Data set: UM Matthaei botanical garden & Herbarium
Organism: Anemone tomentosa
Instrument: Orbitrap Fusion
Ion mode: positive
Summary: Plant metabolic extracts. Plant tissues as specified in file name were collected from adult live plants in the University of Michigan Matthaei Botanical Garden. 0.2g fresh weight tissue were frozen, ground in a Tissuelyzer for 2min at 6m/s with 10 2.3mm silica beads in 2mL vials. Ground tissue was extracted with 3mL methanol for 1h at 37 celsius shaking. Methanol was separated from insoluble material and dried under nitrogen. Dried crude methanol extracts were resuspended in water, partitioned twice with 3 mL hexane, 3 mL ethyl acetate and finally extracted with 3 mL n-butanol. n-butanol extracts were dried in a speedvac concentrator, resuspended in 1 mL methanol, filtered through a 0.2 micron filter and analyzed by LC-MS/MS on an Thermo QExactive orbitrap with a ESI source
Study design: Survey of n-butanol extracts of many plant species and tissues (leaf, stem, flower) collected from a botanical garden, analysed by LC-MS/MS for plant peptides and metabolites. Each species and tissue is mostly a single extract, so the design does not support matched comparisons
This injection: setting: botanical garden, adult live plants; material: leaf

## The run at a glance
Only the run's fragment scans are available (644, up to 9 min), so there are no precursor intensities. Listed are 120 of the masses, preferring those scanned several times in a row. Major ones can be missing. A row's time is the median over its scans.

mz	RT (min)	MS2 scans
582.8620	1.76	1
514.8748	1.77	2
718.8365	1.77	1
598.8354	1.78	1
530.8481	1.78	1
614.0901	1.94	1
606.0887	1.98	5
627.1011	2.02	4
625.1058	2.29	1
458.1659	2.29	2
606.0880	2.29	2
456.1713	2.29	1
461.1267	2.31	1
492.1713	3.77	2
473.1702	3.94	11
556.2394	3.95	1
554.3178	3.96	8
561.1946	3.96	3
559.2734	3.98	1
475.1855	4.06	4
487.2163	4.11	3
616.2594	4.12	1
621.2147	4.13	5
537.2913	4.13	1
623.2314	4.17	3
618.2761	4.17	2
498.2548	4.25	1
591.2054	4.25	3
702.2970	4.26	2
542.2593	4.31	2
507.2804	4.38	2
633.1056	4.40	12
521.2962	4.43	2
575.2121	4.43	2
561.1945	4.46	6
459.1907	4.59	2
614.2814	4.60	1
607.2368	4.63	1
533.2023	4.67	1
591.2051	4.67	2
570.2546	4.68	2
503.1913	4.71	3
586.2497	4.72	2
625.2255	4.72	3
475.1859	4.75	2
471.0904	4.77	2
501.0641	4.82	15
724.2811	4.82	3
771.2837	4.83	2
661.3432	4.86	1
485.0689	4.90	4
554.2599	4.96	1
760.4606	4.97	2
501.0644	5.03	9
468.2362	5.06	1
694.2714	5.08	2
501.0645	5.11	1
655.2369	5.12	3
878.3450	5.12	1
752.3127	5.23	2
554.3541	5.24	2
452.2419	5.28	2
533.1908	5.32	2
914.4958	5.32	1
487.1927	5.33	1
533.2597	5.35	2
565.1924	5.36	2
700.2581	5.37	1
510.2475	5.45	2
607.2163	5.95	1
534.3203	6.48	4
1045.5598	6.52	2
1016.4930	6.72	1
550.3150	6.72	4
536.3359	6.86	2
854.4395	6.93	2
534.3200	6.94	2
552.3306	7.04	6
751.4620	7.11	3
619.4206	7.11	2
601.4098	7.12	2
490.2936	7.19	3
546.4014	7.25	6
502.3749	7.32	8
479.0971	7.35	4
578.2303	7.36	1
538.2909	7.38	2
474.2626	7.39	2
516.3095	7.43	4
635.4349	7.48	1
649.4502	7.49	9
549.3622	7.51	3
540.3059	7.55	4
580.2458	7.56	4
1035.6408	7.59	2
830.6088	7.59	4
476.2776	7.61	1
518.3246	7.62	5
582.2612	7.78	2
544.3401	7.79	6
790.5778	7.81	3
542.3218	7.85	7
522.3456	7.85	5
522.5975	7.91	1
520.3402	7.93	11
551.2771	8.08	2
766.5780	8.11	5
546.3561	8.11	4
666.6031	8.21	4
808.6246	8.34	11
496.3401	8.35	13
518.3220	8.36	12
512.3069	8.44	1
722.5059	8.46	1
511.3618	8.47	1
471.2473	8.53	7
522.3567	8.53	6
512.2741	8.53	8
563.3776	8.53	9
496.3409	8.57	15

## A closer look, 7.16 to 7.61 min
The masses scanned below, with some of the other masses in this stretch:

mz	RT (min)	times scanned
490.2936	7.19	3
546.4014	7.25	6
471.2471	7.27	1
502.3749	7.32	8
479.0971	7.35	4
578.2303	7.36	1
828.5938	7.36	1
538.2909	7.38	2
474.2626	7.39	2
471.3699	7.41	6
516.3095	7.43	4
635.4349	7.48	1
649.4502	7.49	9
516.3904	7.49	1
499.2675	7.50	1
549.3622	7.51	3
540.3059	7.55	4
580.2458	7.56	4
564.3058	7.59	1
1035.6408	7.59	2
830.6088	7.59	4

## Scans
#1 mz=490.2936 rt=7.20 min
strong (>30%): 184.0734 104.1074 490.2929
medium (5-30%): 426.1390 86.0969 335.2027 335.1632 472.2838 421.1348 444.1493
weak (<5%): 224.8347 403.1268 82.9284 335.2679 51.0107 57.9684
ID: Level 3: LPC 16:3 | C24H44NO7P | [M+H]+.
Peak formulas, by exact mass: 86.0969 = C5H12N+; 104.1074 = C5H14NO+; 184.0734 = C5H15NO4P+; 335.1632 = C15H28O6P+; 472.2838 = C24H43NO6P+ loss of H2O; 490.2929 = precursor

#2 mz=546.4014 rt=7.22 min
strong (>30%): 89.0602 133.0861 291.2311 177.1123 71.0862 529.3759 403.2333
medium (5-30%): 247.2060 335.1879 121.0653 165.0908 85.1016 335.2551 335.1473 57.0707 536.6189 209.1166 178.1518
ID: [M+NH4]+ of C29H52O8; a weak lead is CCCCCCCCCc1ccc(OCCOCCOCCOCCOCCOCCOCCO)cc1 or something close to it. (p = 0.52). Class: Benzene and substituted derivatives.
Structure candidates for C29H52O8 [M+NH4]+, most likely first: CCCCCCCCCc1ccc(OCCOCCOCCOCCOCCOCCOCCO)cc1 (0.21); CCCCCCC(C)(C)c1ccc(OCCOCCOCCOCCOCCOCCOCCO)cc1 (0.18); none of these (0.61)
Peak formulas, by exact mass: 57.0707 = C4H9+; 71.0862 = C5H11+; 85.1016 = C6H13+; 121.0653 = C8H9O+; 247.2060 = C17H27O+; 403.2333 = C20H35O8+; 529.3759 = C29H53O8+ loss of NH3

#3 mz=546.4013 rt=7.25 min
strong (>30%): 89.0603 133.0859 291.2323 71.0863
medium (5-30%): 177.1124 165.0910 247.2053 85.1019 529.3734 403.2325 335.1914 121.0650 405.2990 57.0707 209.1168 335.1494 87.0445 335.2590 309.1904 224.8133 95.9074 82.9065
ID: [M+NH4]+ of C29H52O8; a weak lead is CCCCCCCCCc1ccc(OCCOCCOCCOCCOCCOCCOCCO)cc1 or something close to it. (p = 0.51). Class: Benzene and substituted derivatives.
Structure candidates for C29H52O8 [M+NH4]+, most likely first: CCCCCCCCCc1ccc(OCCOCCOCCOCCOCCOCCOCCO)cc1 (0.21); CCCCCCC(C)(C)c1ccc(OCCOCCOCCOCCOCCOCCOCCO)cc1 (0.18); none of these (0.61)
Peak formulas, by exact mass: 57.0707 = C4H9+; 71.0863 = C5H11+; 85.1019 = C6H13+; 87.0445 = C4H7O2+; 121.0650 = C8H9O+; 165.0910 = C10H13O2+; 291.2323 = C19H31O2+

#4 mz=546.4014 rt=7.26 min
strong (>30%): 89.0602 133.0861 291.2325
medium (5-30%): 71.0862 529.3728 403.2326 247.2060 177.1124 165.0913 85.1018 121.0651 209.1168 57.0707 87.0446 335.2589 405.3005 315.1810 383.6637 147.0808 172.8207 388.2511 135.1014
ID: [M+NH4]+ of C29H52O8; a weak lead is CCCCCCCCCc1ccc(OCCOCCOCCOCCOCCOCCOCCO)cc1 or something close to it. (p = 0.52). Class: Benzene and substituted derivatives.
Structure candidates for C29H52O8 [M+NH4]+, most likely first: CCCCCCCCCc1ccc(OCCOCCOCCOCCOCCOCCOCCO)cc1 (0.22); CCCCCCC(C)(C)c1ccc(OCCOCCOCCOCCOCCOCCOCCO)cc1 (0.18); none of these (0.60)
Peak formulas, by exact mass: 57.0707 = C4H9+; 71.0862 = C5H11+; 85.1018 = C6H13+; 87.0446 = C4H7O2+; 121.0651 = C8H9O+; 135.1014 = C6H15O3+; 147.0808 = C10H11O+; 165.0913 = C10H13O2+; 247.2060 = C17H27O+; 291.2325 = C19H31O2+; 315.1810 = C16H27O6+; 403.2326 = C20H35O8+

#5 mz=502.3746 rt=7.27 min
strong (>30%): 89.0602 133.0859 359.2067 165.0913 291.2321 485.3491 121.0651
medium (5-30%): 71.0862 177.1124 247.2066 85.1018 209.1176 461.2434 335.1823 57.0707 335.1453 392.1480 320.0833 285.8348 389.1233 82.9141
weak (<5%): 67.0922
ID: Ion C27H52NO7+, likely [M+NH4]+ of C27H48O7; structure open. (p = 0.96). Class: Benzene and substituted derivatives.
Structure candidates for C27H48O7 [M+NH4]+, most likely first: CCCCCCC(C)(C)c1ccc(OCCOCCOCCOCCOCCOCCO)cc1 (0.21); CCCCCCCCCc1ccc(OCCOCCOCCOCCOCCOCCO)cc1 (0.14); none of these (0.65)
Peak formulas, by exact mass: 57.0707 = C4H9+; 71.0862 = C5H11+; 85.1018 = C6H13+; 121.0651 = C8H9O+; 165.0913 = C10H13O2+; 209.1176 = C12H17O3+; 247.2066 = C17H27O+; 359.2067 = C18H31O7+; 485.3491 = C27H49O7+ loss of NH3

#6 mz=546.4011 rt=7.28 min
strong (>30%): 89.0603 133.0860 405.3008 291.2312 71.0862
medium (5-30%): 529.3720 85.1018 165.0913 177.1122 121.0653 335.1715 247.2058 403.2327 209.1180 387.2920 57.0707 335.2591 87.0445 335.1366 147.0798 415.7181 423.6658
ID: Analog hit: Nonoxynol-9 | CCCCCCCCCc1ccc(OCCOCCOCCOCCOCCOCCOCCOCCOCCO)cc1 | [M+NH4]+ | delta -88.0524 | -C4H8O2. (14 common, 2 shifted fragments) Ion C29H56NO8+, neutral C29H52O8. Treat the relationship as a lead only.
Peak formulas, by exact mass: 57.0707 = C4H9+; 71.0862 = C5H11+; 85.1018 = C6H13+; 87.0445 = C4H7O2+; 121.0653 = C8H9O+; 165.0913 = C10H13O2+; 209.1180 = C12H17O3+; 247.2058 = C17H27O+; 403.2327 = C20H35O8+

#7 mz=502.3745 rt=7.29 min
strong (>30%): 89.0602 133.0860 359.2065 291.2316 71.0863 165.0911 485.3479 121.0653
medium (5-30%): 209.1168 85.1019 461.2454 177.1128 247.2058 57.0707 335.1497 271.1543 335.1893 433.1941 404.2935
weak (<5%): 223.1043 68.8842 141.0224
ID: Ion C27H52NO7+, likely [M+NH4]+ of C27H48O7; structure open. (p = 0.96). Class: Benzene and substituted derivatives.
Structure candidates for C27H48O7 [M+NH4]+, most likely first: CCCCCCC(C)(C)c1ccc(OCCOCCOCCOCCOCCOCCO)cc1 (0.21); CCCCCCCCCc1ccc(OCCOCCOCCOCCOCCOCCO)cc1 (0.14); none of these (0.65)
Peak formulas, by exact mass: 57.0707 = C4H9+; 71.0863 = C5H11+; 85.1019 = C6H13+; 121.0653 = C8H9O+; 165.0911 = C10H13O2+; 247.2058 = C17H27O+; 271.1543 = C14H23O5+; 359.2065 = C18H31O7+; 485.3479 = C27H49O7+ loss of NH3

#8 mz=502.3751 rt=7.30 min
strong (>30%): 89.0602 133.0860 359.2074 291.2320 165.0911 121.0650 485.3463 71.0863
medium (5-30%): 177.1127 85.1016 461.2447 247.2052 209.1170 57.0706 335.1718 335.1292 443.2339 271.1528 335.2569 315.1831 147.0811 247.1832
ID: Ion C27H52NO7+, likely [M+NH4]+ of C27H48O7; structure open. (p = 0.97). Class: Benzene and substituted derivatives.
Structure candidates for C27H48O7 [M+NH4]+, most likely first: CCCCCCC(C)(C)c1ccc(OCCOCCOCCOCCOCCOCCO)cc1 (0.21); CCCCCCCCCc1ccc(OCCOCCOCCOCCOCCOCCO)cc1 (0.14); none of these (0.65)
Peak formulas, by exact mass: 57.0706 = C4H9+; 71.0863 = C5H11+; 85.1016 = C6H13+; 121.0650 = C8H9O+; 147.0811 = C10H11O+; 165.0911 = C10H13O2+; 315.1831 = C16H27O6+; 359.2074 = C18H31O7+

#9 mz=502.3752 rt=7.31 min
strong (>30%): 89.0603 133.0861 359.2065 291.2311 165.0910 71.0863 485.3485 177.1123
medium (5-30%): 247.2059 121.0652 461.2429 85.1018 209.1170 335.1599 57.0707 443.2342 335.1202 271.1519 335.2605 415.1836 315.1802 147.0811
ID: Ion C27H52NO7+, likely [M+NH4]+ of C27H48O7; structure open. (p = 0.97). Class: Benzene and substituted derivatives.
Structure candidates for C27H48O7 [M+NH4]+, most likely first: CCCCCCC(C)(C)c1ccc(OCCOCCOCCOCCOCCOCCO)cc1 (0.21); CCCCCCCCCc1ccc(OCCOCCOCCOCCOCCOCCO)cc1 (0.14); none of these (0.65)
Peak formulas, by exact mass: 57.0707 = C4H9+; 71.0863 = C5H11+; 85.1018 = C6H13+; 121.0652 = C8H9O+; 147.0811 = C10H11O+; 165.0910 = C10H13O2+; 247.2059 = C17H27O+; 359.2065 = C18H31O7+; 485.3485 = C27H49O7+ loss of NH3

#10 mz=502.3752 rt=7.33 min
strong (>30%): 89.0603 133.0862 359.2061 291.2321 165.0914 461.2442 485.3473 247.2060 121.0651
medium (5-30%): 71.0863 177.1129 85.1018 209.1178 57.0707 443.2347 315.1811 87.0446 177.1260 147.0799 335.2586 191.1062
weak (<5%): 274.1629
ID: Ion C27H52NO7+, likely [M+NH4]+ of C27H48O7; structure open. (p = 0.97). Class: Benzene and substituted derivatives.
Structure candidates for C27H48O7 [M+NH4]+, most likely first: CCCCCCC(C)(C)c1ccc(OCCOCCOCCOCCOCCOCCO)cc1 (0.21); CCCCCCCCCc1ccc(OCCOCCOCCOCCOCCOCCO)cc1 (0.14); none of these (0.65)
Peak formulas, by exact mass: 57.0707 = C4H9+; 71.0863 = C5H11+; 85.1018 = C6H13+; 87.0446 = C4H7O2+; 121.0651 = C8H9O+; 165.0914 = C10H13O2+; 209.1178 = C12H17O3+; 247.2060 = C17H27O+; 315.1811 = C16H27O6+; 485.3473 = C27H49O7+ loss of NH3

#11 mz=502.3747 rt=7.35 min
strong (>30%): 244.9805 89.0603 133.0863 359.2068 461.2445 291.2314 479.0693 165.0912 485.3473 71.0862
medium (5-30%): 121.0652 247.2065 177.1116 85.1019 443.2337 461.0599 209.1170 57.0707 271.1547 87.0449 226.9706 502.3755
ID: Composition C27H52NO7+; not identified further. (p = 0.97). Class: Benzene and substituted derivatives.
Peak formulas, by exact mass: 57.0707 = C4H9+; 71.0862 = C5H11+; 85.1019 = C6H13+; 87.0449 = C4H7O2+; 121.0652 = C8H9O+; 165.0912 = C10H13O2+; 247.2065 = C17H27O+; 271.1547 = C14H23O5+; 359.2068 = C18H31O7+; 485.3473 = C27H49O7+ loss of NH3; 502.3755 = precursor

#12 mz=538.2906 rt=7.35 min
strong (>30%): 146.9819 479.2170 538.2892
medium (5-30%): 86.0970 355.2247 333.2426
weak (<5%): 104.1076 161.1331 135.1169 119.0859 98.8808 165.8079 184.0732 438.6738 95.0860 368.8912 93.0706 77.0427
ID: Ion C26H46NNaO7P+, likely [M+Na]+ of C26H46NO7P; structure open. (p = 0.95).
Peak formulas, by exact mass: 86.0970 = C5H12N+; 104.1076 = C5H14NO+; 146.9819 = C2H5NaO4P+; 479.2170 = C23H37NaO7P+ loss of C3H9N; 538.2892 = precursor

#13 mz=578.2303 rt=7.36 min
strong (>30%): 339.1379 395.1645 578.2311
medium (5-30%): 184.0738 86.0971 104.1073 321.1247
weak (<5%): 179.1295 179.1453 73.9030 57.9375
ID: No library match. No formula scored well. Low-mass fragments fit 104.1073 C5H14NO+, 86.0971 C5H12N+.

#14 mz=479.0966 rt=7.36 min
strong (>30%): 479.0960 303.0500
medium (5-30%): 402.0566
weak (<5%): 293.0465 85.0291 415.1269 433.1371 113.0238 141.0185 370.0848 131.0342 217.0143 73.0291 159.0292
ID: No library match. Tentative formulas, best first: C20H24KO11+, score 0.17.

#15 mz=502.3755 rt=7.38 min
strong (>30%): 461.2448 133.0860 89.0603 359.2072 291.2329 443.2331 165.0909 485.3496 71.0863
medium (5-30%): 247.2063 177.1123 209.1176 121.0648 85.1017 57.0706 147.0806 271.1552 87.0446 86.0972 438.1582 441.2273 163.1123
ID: Composition C27H52NO7+; not identified further. (p = 0.97). Class: Benzene and substituted derivatives.
Peak formulas, by exact mass: 57.0706 = C4H9+; 71.0863 = C5H11+; 85.1017 = C6H13+; 87.0446 = C4H7O2+; 121.0648 = C8H9O+; 147.0806 = C10H11O+; 163.1123 = C11H15O+; 165.0909 = C10H13O2+; 209.1176 = C12H17O3+; 247.2063 = C17H27O+; 271.1552 = C14H23O5+; 359.2072 = C18H31O7+; 485.3496 = C27H49O7+ loss of NH3

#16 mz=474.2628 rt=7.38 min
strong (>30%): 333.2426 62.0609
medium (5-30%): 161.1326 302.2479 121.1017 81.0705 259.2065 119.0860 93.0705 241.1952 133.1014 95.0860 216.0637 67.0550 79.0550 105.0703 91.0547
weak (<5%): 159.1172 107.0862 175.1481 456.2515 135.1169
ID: LPE 18:4, C23H40NO7P, [M+H]+; lysophosphatidylethanolamine by its class-specific fragments.
Peak formulas, by exact mass: 62.0609 = C2H8NO+; 67.0550 = C5H7+; 79.0550 = C6H7+; 81.0705 = C6H9+; 91.0547 = C7H7+; 93.0705 = C7H9+; 95.0860 = C7H11+; 105.0703 = C8H9+; 107.0862 = C8H11+; 119.0860 = C9H11+; 121.1017 = C9H13+; 133.1014 = C10H13+; 159.1172 = C12H15+; 161.1326 = C12H17+; 175.1481 = C13H19+; 216.0637 = C5H15NO6P+; 241.1952 = C18H25+; 259.2065 = C18H27O+; 302.2479 = C20H32NO+; 333.2426 = C21H33O3+

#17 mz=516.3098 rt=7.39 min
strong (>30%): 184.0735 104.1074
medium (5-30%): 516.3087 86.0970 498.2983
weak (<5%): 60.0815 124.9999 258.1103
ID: Appears at about the same time as scan 12, and the two masses fit one molecule, C26H46NO7P, as [M+Na]+ there and [M+H]+ here. [M+H]+ of LPC 18:4, C26H46NO7P (rule-based lipid annotation).
Peak formulas, by exact mass: 86.0970 = C5H12N+; 104.1074 = C5H14NO+; 184.0735 = C5H15NO4P+; 498.2983 = C26H45NO6P+ loss of H2O; 516.3087 = precursor

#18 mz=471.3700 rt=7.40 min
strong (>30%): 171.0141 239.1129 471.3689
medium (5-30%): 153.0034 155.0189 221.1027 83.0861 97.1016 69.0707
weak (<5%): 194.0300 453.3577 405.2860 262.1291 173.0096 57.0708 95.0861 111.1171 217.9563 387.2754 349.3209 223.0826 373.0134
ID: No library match. No formula scored well. Low-mass fragments fit 97.1016 C7H13+, 83.0861 C6H11+, 69.0707 C5H9+.

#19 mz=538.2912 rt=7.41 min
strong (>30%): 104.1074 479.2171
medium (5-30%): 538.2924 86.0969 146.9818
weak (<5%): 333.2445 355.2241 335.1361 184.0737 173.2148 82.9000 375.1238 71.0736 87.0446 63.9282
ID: Elutes with scan 17, and the two masses fit one molecule, C26H46NO7P, as [M+H]+ there and [M+Na]+ here. A weak lead: LPC 18:4, C26H46NO7P, [M+Na]+. (p = 0.59).
Peak formulas, by exact mass: 86.0969 = C5H12N+; 104.1074 = C5H14NO+; 146.9818 = C2H5NaO4P+; 479.2171 = C23H37NaO7P+ loss of C3H9N; 538.2924 = precursor

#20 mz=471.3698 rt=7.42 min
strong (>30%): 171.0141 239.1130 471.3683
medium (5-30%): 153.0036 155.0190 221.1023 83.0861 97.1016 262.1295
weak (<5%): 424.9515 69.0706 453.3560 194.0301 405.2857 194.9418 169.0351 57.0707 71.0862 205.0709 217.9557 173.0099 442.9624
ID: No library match. No formula scored well. Low-mass fragments fit 97.1016 C7H13+, 83.0861 C6H11+.

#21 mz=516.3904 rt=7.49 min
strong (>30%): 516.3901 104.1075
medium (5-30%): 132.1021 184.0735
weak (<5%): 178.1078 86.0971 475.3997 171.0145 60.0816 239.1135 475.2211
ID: [M+H]+ of C28H53NO7; a weak lead is LDGCC 18:1, CCCCCCCCC=CCCCCCCCC(=O)OCC(O)COC(OCC[N+](C)(C)C)C(=O)[O-] or something close to it. (p = 0.62).
Peak formulas, by exact mass: 104.1075 = C5H14NO+; 132.1021 = C6H14NO2+; 178.1078 = C7H16NO4+; 516.3901 = precursor

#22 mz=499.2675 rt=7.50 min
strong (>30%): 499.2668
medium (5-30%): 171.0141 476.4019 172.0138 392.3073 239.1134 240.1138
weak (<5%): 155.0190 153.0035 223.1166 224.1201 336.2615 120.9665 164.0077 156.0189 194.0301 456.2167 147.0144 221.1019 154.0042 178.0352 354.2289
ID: Composition C27H40NaO7+; not identified further. Another ion of the same compound would help confirm this.

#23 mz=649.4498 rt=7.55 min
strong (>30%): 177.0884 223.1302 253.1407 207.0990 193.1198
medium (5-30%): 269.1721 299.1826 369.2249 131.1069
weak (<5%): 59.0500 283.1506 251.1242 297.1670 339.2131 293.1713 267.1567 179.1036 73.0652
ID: Tentative composition C32H66NaO11+. Another ion of the same compound would help confirm this.

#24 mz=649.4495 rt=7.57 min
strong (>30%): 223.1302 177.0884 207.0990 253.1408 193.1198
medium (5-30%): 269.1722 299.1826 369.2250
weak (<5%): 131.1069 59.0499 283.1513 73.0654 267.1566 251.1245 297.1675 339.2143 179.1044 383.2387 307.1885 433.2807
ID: Tentative composition C32H66NaO11+. Another ion of the same compound would help confirm this.

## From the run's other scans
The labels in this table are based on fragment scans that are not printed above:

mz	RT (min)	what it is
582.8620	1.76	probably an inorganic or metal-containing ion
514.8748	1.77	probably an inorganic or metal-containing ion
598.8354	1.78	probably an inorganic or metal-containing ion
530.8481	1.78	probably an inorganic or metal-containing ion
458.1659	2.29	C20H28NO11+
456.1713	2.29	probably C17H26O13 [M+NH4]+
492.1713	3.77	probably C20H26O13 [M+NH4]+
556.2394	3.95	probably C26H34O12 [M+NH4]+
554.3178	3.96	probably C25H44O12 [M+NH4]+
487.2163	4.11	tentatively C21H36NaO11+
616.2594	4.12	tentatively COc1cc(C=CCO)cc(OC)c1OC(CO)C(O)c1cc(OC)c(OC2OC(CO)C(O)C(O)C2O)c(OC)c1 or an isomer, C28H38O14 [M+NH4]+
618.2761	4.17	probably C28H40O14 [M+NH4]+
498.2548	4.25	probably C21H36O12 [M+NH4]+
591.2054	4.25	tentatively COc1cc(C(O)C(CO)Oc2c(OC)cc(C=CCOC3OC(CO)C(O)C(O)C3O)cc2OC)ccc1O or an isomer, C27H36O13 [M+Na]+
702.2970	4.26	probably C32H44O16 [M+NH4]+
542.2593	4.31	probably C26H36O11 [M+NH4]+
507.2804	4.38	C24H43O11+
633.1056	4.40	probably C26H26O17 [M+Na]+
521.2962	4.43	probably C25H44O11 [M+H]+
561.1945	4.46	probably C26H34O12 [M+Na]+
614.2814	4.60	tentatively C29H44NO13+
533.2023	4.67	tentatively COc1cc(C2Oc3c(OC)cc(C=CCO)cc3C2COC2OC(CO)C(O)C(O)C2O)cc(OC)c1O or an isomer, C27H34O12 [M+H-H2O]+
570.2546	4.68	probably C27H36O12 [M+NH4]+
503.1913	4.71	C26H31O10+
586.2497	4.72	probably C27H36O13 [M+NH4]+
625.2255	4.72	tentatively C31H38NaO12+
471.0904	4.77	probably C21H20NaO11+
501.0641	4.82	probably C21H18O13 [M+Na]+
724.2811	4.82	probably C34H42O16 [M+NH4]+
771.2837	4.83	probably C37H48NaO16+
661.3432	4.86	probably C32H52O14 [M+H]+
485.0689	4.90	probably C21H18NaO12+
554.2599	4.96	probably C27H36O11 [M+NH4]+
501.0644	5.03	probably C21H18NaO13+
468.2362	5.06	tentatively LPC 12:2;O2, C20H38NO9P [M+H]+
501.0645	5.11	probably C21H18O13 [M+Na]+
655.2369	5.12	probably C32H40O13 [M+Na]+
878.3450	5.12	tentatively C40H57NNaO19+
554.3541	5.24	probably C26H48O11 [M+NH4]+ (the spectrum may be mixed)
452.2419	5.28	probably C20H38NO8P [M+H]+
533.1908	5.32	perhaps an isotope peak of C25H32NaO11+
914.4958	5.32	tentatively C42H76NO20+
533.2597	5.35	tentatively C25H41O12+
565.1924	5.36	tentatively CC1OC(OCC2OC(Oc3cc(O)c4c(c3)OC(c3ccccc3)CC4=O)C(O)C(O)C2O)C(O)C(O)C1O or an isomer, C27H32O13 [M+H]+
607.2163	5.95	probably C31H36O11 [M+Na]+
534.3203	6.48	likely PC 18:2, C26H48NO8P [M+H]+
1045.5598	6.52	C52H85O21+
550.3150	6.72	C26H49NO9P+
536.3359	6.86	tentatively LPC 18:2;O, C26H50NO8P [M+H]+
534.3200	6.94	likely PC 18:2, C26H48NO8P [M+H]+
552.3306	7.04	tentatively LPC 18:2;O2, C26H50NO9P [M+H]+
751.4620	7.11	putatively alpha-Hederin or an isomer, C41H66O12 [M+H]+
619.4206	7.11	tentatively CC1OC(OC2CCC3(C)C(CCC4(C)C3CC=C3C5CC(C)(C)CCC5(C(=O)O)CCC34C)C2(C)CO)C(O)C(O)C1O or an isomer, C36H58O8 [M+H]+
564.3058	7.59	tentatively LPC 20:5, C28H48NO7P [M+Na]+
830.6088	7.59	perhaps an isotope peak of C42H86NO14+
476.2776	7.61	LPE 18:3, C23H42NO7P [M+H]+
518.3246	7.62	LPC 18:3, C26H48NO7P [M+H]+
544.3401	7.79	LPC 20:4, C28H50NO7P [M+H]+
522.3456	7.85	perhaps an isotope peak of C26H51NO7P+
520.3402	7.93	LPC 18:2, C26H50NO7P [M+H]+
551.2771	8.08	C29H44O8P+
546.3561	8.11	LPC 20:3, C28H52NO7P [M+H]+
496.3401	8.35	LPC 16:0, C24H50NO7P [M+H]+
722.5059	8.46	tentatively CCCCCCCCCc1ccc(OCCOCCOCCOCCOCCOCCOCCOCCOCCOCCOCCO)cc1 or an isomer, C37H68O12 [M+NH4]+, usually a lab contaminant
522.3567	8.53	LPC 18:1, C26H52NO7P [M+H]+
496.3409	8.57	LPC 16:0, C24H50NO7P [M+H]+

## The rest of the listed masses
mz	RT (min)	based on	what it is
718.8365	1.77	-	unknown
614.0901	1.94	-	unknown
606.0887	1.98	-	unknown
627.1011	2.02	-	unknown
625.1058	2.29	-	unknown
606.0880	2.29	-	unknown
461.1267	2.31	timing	probably [M+Na]+ of the molecule that gives 456.1713 (C17H26O13)
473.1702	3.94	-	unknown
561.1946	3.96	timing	probably [M+Na]+ of the molecule that gives 556.2394 (C26H34O12)
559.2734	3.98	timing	probably [M+Na]+ of the molecule that gives 554.3178 (C25H44O12)
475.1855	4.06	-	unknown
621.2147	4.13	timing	probably [M+Na]+ of the molecule that gives 616.2594 (C28H38O14)
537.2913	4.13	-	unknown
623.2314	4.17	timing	probably [M+Na]+ of the molecule that gives 618.2761 (C28H40O14)
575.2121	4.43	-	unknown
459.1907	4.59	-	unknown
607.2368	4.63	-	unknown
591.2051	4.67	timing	probably [M+Na]+ of the molecule that gives 586.2497 (C27H36O13)
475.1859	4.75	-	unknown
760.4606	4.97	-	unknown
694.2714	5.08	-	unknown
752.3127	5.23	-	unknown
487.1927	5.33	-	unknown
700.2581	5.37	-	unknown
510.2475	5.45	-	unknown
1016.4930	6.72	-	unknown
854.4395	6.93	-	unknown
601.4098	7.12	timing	probably [M+H-H2O]+ of the molecule that gives 619.4206 (C36H58O8)
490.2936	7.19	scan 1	LPC 16:3, C24H44NO7P [M+H]+
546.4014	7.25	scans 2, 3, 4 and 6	tentatively CCCCCCCCCc1ccc(OCCOCCOCCOCCOCCOCCOCCO)cc1 or an isomer, C29H52O8 [M+NH4]+, usually a lab contaminant
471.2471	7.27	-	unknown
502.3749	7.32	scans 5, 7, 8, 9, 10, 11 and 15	probably C27H48O7 [M+NH4]+
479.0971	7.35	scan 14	unknown
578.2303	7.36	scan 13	unknown
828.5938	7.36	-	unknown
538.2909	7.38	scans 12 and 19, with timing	probably [M+Na]+ of the molecule that gives 516.3095 (LPC 18:4)
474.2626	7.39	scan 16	LPE 18:4, C23H40NO7P [M+H]+
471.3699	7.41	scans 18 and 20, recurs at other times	unknown (perhaps background, or a peak's tail)
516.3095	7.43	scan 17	LPC 18:4, C26H46NO7P [M+H]+
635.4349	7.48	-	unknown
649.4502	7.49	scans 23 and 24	tentatively C32H66NaO11+
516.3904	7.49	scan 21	tentatively LDGCC 18:1 or an isomer, C28H53NO7 [M+H]+
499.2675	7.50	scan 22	probably C27H40NaO7+
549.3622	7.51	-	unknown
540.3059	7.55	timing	probably [M+Na]+ of the molecule that gives 518.3246 (LPC 18:3)
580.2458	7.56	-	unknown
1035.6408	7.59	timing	probably [2M+H]+ of the molecule that gives 518.3246 (LPC 18:3)
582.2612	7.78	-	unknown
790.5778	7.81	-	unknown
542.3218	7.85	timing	probably [M+Na]+ of the molecule that gives 520.3402 (LPC 18:2)
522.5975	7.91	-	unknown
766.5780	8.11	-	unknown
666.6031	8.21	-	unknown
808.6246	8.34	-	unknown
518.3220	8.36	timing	probably [M+Na]+ of the molecule that gives 496.3401 (LPC 16:0)
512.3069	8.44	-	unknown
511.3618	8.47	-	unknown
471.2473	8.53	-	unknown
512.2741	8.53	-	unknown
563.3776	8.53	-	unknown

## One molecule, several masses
- At 2.29 min, 2 masses probably come from one molecule, C17H26O13: 456.1713 [M+NH4]+ and 461.1267 [M+Na]+.
- At 3.95 min, 2 masses probably come from one molecule, C26H34O12: 556.2394 [M+NH4]+ and 561.1946 [M+Na]+.
- At 3.96 min, 2 masses probably come from one molecule, C25H44O12: 554.3178 [M+NH4]+ and 559.2734 [M+Na]+.
- At 4.12 min, 2 masses probably come from one molecule, tentatively COc1cc(C=CCO)cc(OC)c1OC(CO)C(O)c1cc(OC)c(OC2OC(CO)C(O)C(O)C2O)c(OC)c1 or an isomer (C28H38O14): 616.2594 [M+NH4]+ and 621.2147 [M+Na]+.
- At 4.17 min, 2 masses probably come from one molecule, C28H40O14: 618.2761 [M+NH4]+ and 623.2314 [M+Na]+.
- At 4.72 min, 2 masses probably come from one molecule, C27H36O13: 586.2497 [M+NH4]+ and 591.2051 [M+Na]+.
- At 7.11 min, 2 masses probably come from one molecule, tentatively CC1OC(OC2CCC3(C)C(CCC4(C)C3CC=C3C5CC(C)(C)CCC5(C(=O)O)CCC34C)C2(C)CO)C(O)C(O)C1O or an isomer (C36H58O8): 619.4206 [M+H]+ and 601.4098 [M+H-H2O]+.
- At 7.43 min, 2 masses probably come from one molecule, LPC 18:4 (C26H46NO7P): 516.3095 [M+H]+ and 538.2909 [M+Na]+.
- At 7.62 min, 3 masses probably come from one molecule, LPC 18:3 (C26H48NO7P): 518.3246 [M+H]+, 540.3059 [M+Na]+ and 1035.6408 [2M+H]+.
- At 7.93 min, 2 masses probably come from one molecule, LPC 18:2 (C26H50NO7P): 520.3402 [M+H]+ and 542.3218 [M+Na]+.
- At 8.35 min, 2 masses probably come from one molecule, LPC 16:0 (C24H50NO7P): 496.3401 [M+H]+ and 518.3220 [M+Na]+.